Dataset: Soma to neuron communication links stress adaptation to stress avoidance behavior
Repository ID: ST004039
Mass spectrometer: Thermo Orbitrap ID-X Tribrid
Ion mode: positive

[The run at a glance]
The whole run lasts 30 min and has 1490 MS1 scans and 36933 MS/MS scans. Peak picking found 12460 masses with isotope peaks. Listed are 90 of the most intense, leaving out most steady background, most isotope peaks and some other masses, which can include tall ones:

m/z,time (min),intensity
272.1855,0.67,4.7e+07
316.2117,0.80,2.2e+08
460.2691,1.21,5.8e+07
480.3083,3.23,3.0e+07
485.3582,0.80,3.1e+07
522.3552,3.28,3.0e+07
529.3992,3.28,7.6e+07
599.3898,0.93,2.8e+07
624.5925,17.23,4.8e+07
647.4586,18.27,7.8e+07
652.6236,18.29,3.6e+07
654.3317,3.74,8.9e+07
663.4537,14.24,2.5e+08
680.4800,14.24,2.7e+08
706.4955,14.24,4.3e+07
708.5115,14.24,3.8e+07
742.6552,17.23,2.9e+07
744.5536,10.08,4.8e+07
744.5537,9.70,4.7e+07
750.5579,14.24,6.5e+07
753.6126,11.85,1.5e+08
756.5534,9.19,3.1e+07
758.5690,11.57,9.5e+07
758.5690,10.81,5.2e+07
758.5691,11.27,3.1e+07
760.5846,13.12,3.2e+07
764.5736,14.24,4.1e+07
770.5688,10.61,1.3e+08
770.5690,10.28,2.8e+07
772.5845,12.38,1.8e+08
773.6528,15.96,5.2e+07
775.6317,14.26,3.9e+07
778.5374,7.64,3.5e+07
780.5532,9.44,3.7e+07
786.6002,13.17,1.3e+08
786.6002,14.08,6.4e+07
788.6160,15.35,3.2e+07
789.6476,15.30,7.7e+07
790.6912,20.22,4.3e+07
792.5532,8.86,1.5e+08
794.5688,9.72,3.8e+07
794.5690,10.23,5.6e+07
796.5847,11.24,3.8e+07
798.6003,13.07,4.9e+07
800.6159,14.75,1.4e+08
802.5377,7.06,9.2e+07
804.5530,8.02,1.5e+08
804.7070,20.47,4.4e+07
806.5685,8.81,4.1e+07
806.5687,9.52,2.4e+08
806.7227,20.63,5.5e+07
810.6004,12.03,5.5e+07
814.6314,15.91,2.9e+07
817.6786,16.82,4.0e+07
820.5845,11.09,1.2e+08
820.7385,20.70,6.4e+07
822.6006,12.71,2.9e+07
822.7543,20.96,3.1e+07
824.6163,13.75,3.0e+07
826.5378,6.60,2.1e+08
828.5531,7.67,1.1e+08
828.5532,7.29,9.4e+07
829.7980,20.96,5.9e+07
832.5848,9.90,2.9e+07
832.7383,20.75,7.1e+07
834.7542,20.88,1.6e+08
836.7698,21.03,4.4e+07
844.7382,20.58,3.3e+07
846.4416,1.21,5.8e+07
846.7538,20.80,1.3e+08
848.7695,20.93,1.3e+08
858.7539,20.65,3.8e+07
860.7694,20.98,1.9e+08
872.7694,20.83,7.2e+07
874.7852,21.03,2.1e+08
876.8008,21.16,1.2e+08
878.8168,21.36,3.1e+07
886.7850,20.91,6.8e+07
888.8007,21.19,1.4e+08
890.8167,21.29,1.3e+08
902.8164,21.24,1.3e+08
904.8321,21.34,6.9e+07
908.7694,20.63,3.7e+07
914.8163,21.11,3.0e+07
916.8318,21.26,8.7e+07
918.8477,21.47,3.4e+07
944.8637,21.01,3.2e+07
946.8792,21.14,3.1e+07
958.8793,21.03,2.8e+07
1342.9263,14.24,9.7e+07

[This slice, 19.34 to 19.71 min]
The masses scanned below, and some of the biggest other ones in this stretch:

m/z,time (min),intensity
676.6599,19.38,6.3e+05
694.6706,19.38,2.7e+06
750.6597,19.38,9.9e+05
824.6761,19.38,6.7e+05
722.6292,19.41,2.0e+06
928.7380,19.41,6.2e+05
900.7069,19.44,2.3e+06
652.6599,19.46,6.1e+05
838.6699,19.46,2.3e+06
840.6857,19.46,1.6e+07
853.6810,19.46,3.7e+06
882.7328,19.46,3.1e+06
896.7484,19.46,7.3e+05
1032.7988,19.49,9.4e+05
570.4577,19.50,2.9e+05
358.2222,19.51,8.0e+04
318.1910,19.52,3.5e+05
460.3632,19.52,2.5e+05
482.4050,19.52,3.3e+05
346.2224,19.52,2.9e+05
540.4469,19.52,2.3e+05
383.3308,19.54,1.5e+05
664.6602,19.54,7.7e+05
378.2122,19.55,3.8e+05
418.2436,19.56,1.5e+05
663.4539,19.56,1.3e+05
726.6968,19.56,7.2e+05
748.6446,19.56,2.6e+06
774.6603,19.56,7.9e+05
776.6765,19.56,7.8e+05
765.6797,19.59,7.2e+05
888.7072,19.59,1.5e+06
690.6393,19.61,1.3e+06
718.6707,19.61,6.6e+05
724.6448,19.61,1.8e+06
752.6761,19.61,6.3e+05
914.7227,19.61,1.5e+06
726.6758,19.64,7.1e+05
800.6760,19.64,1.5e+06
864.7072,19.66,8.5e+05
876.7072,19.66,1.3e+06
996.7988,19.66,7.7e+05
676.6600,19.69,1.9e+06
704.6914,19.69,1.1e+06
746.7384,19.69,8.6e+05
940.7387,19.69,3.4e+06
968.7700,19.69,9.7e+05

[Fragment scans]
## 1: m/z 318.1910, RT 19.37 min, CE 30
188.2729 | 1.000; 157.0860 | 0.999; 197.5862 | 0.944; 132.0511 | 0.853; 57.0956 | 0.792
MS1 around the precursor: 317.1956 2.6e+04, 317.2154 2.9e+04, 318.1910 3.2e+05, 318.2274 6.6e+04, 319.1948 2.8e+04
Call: Tentative composition C15H28NO6+. A better scan would help confirm this. Some main peaks are unassigned, so the spectrum may be mixed.

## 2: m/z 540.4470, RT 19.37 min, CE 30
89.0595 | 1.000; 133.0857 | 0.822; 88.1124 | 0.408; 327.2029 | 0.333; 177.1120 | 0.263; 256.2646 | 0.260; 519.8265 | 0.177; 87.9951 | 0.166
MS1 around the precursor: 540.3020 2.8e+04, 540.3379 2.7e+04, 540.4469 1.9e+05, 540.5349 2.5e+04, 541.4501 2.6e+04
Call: Composition C28H62NO8+; not identified further. (p = 0.98)

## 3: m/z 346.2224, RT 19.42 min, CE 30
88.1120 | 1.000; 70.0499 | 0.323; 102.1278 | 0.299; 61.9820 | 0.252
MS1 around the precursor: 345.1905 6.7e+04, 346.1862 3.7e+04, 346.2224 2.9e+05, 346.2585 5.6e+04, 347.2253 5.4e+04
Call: Tentative composition C17H32NO6+. A better scan would help confirm this. (p = 0.88).
Annotated peaks: 102.1278: C6H16N+; 88.1120: C5H14N+
Possible structures for C17H28O6 [M+NH4]+ (probability): CCCCCCCCCCC(C(=O)O)C1(C(=O)O)CCC(=O)O1 (0.21); not listed (0.79)

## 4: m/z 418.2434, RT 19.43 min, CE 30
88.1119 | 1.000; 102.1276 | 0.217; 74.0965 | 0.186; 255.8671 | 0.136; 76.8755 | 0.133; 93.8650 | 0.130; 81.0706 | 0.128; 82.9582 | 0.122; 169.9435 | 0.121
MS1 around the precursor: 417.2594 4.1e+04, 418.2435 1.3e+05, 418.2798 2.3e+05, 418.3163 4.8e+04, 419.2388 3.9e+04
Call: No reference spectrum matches. Formula candidates: C20H36NO8+, score 0.40. Fragments with one fitting formula: 102.1276 C6H16N+, 88.1119 C5H14N+, 74.0965 C4H12N+. The spectrum may be mixed.

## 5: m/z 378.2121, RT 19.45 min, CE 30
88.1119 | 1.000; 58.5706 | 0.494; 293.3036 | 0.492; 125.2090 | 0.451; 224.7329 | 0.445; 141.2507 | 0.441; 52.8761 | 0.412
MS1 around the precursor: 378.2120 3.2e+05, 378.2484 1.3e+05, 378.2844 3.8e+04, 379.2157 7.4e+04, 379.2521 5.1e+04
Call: Tentative composition C17H32NO8+. A better scan would help confirm this. Some main peaks are unassigned, so the spectrum may be mixed.

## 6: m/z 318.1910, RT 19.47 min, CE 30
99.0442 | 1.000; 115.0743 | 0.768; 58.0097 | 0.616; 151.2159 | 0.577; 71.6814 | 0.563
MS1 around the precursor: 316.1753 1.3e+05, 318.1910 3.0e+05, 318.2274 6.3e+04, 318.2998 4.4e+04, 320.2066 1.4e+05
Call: Composition C15H28NO6+; not identified further. A better scan would help confirm this. (p = 0.93).
Annotated peaks: 115.0743: C6H11O2+; 99.0442: C5H7O2+

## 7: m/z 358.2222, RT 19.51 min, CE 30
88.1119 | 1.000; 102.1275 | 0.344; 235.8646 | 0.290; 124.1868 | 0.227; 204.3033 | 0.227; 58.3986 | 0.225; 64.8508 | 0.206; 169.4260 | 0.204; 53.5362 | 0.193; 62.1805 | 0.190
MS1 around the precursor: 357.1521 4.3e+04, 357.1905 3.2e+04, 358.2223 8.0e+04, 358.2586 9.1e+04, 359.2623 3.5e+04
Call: Tentative composition C18H32NO6+. Another ion of the same compound would help confirm this. Some main peaks are unassigned, so the spectrum may be mixed. The spectrum may be mixed.

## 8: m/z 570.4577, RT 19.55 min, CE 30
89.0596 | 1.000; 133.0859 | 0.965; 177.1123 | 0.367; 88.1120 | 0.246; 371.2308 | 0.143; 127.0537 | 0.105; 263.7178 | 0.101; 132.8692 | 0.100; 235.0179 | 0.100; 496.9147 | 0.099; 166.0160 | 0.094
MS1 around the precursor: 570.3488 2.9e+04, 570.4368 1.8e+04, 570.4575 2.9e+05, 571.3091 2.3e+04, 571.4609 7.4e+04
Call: Composition C29H64NO9+; not identified further. (p = 0.97).
Annotated peaks: 177.1123: C8H17O4+; 133.0859: C6H13O3+; 127.0537: C10H7+; 89.0596: C4H9O2+

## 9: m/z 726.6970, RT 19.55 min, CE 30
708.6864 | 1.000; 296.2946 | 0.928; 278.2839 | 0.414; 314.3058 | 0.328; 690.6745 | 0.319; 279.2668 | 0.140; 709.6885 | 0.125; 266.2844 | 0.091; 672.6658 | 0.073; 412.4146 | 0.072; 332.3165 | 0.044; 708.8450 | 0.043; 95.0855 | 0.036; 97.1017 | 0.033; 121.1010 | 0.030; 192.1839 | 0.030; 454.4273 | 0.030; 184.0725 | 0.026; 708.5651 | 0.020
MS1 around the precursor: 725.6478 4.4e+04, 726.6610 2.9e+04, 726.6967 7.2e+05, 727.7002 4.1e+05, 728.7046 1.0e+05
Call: Lipid Cer 45:0;O4 (C45H91NO5, [M+H]+); chains and positions are not fixed. (p = 0.96).
Annotated peaks: 708.6864: C45H90NO4+ (loss of H2O); 690.6745: C45H88NO3+ (loss of 2 H2O); 672.6658: C45H86NO2+ (loss of 3 H2O); 412.4146: C26H54NO2+; 314.3058: C19H40NO2+; 296.2946: C19H38NO+; 279.2668: C19H35O+; 278.2839: C19H36N+; 266.2844: C18H36N+

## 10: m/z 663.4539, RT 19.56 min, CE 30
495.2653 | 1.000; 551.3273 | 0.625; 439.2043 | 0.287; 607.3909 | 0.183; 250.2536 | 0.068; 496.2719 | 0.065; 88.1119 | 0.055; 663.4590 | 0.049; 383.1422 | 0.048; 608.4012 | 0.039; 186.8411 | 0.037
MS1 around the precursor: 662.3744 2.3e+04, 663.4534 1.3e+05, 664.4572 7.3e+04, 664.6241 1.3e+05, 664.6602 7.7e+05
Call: Tris(2,4-di-tert-butylphenyl)phosphate, C42H63O4P, [M+H]+, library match (level 2). SMILES CC(C)(C)c1ccc(OP(=O)(Oc2ccc(C(C)(C)C)cc2C(C)(C)C)Oc2ccc(C(C)(C)C)cc2C(C)(C)C)c(C(C)(C)C)c1.
Annotated peaks: 663.4590: C42H64O4P+ (precursor); 607.3909: C38H56O4P+ (loss of C4H8); 551.3273: C34H48O4P+; 495.2653: C30H40O4P+

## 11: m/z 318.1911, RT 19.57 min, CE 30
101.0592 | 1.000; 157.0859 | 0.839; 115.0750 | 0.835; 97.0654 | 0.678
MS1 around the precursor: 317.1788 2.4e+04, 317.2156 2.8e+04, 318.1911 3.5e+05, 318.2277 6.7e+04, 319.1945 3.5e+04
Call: Composition C15H28NO6+; not identified further. (p = 0.91).
Annotated peaks: 157.0859: C8H13O3+; 115.0750: C6H11O2+; 101.0592: C5H9O2+; 97.0654: C6H9O+

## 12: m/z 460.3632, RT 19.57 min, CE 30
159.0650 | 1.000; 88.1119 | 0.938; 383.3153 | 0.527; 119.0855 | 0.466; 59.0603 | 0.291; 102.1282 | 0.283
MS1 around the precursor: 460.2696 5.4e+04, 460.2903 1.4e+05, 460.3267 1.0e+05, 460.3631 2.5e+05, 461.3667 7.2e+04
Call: Composition C25H50NO6+; not identified further. (p = 0.96).
Annotated peaks: 383.3153: C23H43O4+ (loss of C2H7NO2); 159.0650: C7H11O4+; 119.0855: C9H11+

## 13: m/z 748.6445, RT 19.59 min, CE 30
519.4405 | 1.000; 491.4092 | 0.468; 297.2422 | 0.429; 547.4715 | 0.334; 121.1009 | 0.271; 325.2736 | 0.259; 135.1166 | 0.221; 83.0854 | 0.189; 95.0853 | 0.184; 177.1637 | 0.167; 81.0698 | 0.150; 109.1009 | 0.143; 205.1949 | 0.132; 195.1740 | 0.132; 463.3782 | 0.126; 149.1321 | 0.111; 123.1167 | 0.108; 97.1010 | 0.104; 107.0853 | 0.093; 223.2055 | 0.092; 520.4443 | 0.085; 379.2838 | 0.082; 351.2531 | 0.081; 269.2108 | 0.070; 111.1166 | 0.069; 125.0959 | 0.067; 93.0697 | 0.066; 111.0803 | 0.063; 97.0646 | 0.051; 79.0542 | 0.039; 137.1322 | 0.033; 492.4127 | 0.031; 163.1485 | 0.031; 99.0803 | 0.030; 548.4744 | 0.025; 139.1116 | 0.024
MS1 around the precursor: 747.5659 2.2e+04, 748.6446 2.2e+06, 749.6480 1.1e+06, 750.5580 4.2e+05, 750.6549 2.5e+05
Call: Lipid: TG 43:3 (C46H82O6, [M+NH4]+).
Annotated peaks: 547.4715: C35H63O4+; 519.4405: C33H59O4+; 491.4092: C31H55O4+; 463.3782: C29H51O4+; 379.2838: C23H39O4+; 351.2531: C21H35O4+; 325.2736: C20H37O3+; 297.2422: C18H33O3+; 269.2108: C16H29O3+; 223.2055: C15H27O+; 205.1949: C15H25+; 195.1740: C13H23O+; 177.1637: C13H21+; 149.1321: C11H17+; 135.1166: C10H15+; 125.0959: C8H13O+; 123.1167: C9H15+; 121.1009: C9H13+; 111.1166: C8H15+; 111.0803: C7H11O+; 109.1009: C8H13+; 107.0853: C8H11+; 97.1010: C7H13+; 97.0646: C6H9O+; 95.0853: C7H11+; 93.0697: C7H9+; 83.0854: C6H11+; 81.0698: C6H9+

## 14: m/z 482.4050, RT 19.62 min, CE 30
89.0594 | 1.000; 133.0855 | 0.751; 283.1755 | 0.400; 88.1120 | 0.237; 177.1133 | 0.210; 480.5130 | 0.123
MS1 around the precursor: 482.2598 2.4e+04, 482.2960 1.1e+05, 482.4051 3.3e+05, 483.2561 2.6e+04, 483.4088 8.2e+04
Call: Composition C25H56NO7+; not identified further. (p = 0.98).
Annotated peaks: 283.1755: C12H27O7+

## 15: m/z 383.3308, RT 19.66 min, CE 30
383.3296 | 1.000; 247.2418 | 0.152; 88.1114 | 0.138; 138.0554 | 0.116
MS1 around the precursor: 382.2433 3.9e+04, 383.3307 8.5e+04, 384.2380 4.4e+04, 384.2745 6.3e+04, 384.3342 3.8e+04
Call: Tentative composition C27H43O+. A better scan would help confirm this.

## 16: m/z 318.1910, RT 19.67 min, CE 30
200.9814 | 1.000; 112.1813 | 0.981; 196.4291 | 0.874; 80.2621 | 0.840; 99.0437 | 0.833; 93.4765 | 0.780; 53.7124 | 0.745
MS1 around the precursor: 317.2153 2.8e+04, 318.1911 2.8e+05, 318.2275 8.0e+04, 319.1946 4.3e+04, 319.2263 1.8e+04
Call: Composition C15H28NO6+; not identified further. A better scan would help confirm this. Some main peaks are unassigned, so the spectrum may be mixed.

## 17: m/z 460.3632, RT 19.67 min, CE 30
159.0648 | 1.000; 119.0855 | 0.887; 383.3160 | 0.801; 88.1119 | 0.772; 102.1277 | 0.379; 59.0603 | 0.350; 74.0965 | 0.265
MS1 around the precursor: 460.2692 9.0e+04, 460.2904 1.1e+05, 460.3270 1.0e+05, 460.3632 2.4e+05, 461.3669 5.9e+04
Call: Composition C25H50NO6+; not identified further. (p = 0.96).
Annotated peaks: 383.3160: C23H43O4+ (loss of C2H7NO2); 159.0648: C7H11O4+; 119.0855: C9H11+

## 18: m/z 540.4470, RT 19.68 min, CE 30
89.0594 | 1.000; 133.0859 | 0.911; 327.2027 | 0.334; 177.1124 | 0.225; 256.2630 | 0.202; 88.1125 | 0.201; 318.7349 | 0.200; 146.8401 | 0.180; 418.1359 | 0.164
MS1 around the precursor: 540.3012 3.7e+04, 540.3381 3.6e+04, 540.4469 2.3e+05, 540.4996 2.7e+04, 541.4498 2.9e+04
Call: Composition C28H62NO8+; not identified further. (p = 0.98).
Annotated peaks: 256.2630: C16H34NO+

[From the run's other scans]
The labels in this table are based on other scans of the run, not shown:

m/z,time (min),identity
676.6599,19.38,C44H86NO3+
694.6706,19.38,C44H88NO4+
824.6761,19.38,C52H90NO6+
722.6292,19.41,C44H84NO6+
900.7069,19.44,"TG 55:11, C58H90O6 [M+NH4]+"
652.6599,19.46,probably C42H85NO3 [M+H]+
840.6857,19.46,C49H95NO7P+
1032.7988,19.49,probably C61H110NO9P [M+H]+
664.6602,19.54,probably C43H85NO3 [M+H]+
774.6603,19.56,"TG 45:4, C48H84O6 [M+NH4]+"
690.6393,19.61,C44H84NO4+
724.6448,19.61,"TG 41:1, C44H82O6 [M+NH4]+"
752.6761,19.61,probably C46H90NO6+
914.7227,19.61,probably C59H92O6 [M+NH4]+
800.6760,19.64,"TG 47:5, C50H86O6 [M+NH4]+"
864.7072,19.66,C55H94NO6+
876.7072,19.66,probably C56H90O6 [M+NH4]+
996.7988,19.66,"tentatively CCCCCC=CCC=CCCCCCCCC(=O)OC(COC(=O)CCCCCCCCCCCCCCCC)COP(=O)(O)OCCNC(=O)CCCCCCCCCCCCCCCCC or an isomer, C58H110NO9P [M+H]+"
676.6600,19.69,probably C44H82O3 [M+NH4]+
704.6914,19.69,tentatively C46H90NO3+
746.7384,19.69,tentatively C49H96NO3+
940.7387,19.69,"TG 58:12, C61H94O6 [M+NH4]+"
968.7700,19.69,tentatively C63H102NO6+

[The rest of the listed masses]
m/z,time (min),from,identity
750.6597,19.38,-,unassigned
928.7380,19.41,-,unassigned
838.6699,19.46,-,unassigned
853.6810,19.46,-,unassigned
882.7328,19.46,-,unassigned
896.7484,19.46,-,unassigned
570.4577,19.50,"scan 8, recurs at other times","C29H64NO9+ (perhaps background, or a peak's tail)"
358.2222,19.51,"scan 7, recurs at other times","tentatively C18H32NO6+ (the spectrum may be mixed) (perhaps background, or a peak's tail)"
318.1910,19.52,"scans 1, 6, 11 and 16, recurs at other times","tentatively C15H28NO6+ (the spectrum may be mixed) (perhaps background, or a peak's tail)"
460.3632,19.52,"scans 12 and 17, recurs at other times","C25H50NO6+ (perhaps background, or a peak's tail)"
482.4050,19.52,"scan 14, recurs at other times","C25H56NO7+ (perhaps background, or a peak's tail)"
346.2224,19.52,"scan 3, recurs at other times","tentatively C17H32NO6+ (perhaps background, or a peak's tail)"
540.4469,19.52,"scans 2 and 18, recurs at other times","C28H62NO8+ (perhaps background, or a peak's tail)"
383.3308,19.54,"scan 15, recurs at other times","tentatively C27H43O+ (perhaps background, or a peak's tail)"
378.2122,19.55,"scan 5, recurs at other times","tentatively C17H32NO8+ (the spectrum may be mixed) (perhaps background, or a peak's tail)"
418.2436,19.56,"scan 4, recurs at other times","unassigned (perhaps background, or a peak's tail)"
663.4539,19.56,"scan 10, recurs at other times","putatively Tris(2,4-di-tert-butylphenyl)phosphate, C42H63O4P [M+H]+, usually a lab contaminant (perhaps background, or a peak's tail)"
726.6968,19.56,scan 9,"Cer 45:0;O4, C45H91NO5 [M+H]+"
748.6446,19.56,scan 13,"TG 43:3, C46H82O6 [M+NH4]+"
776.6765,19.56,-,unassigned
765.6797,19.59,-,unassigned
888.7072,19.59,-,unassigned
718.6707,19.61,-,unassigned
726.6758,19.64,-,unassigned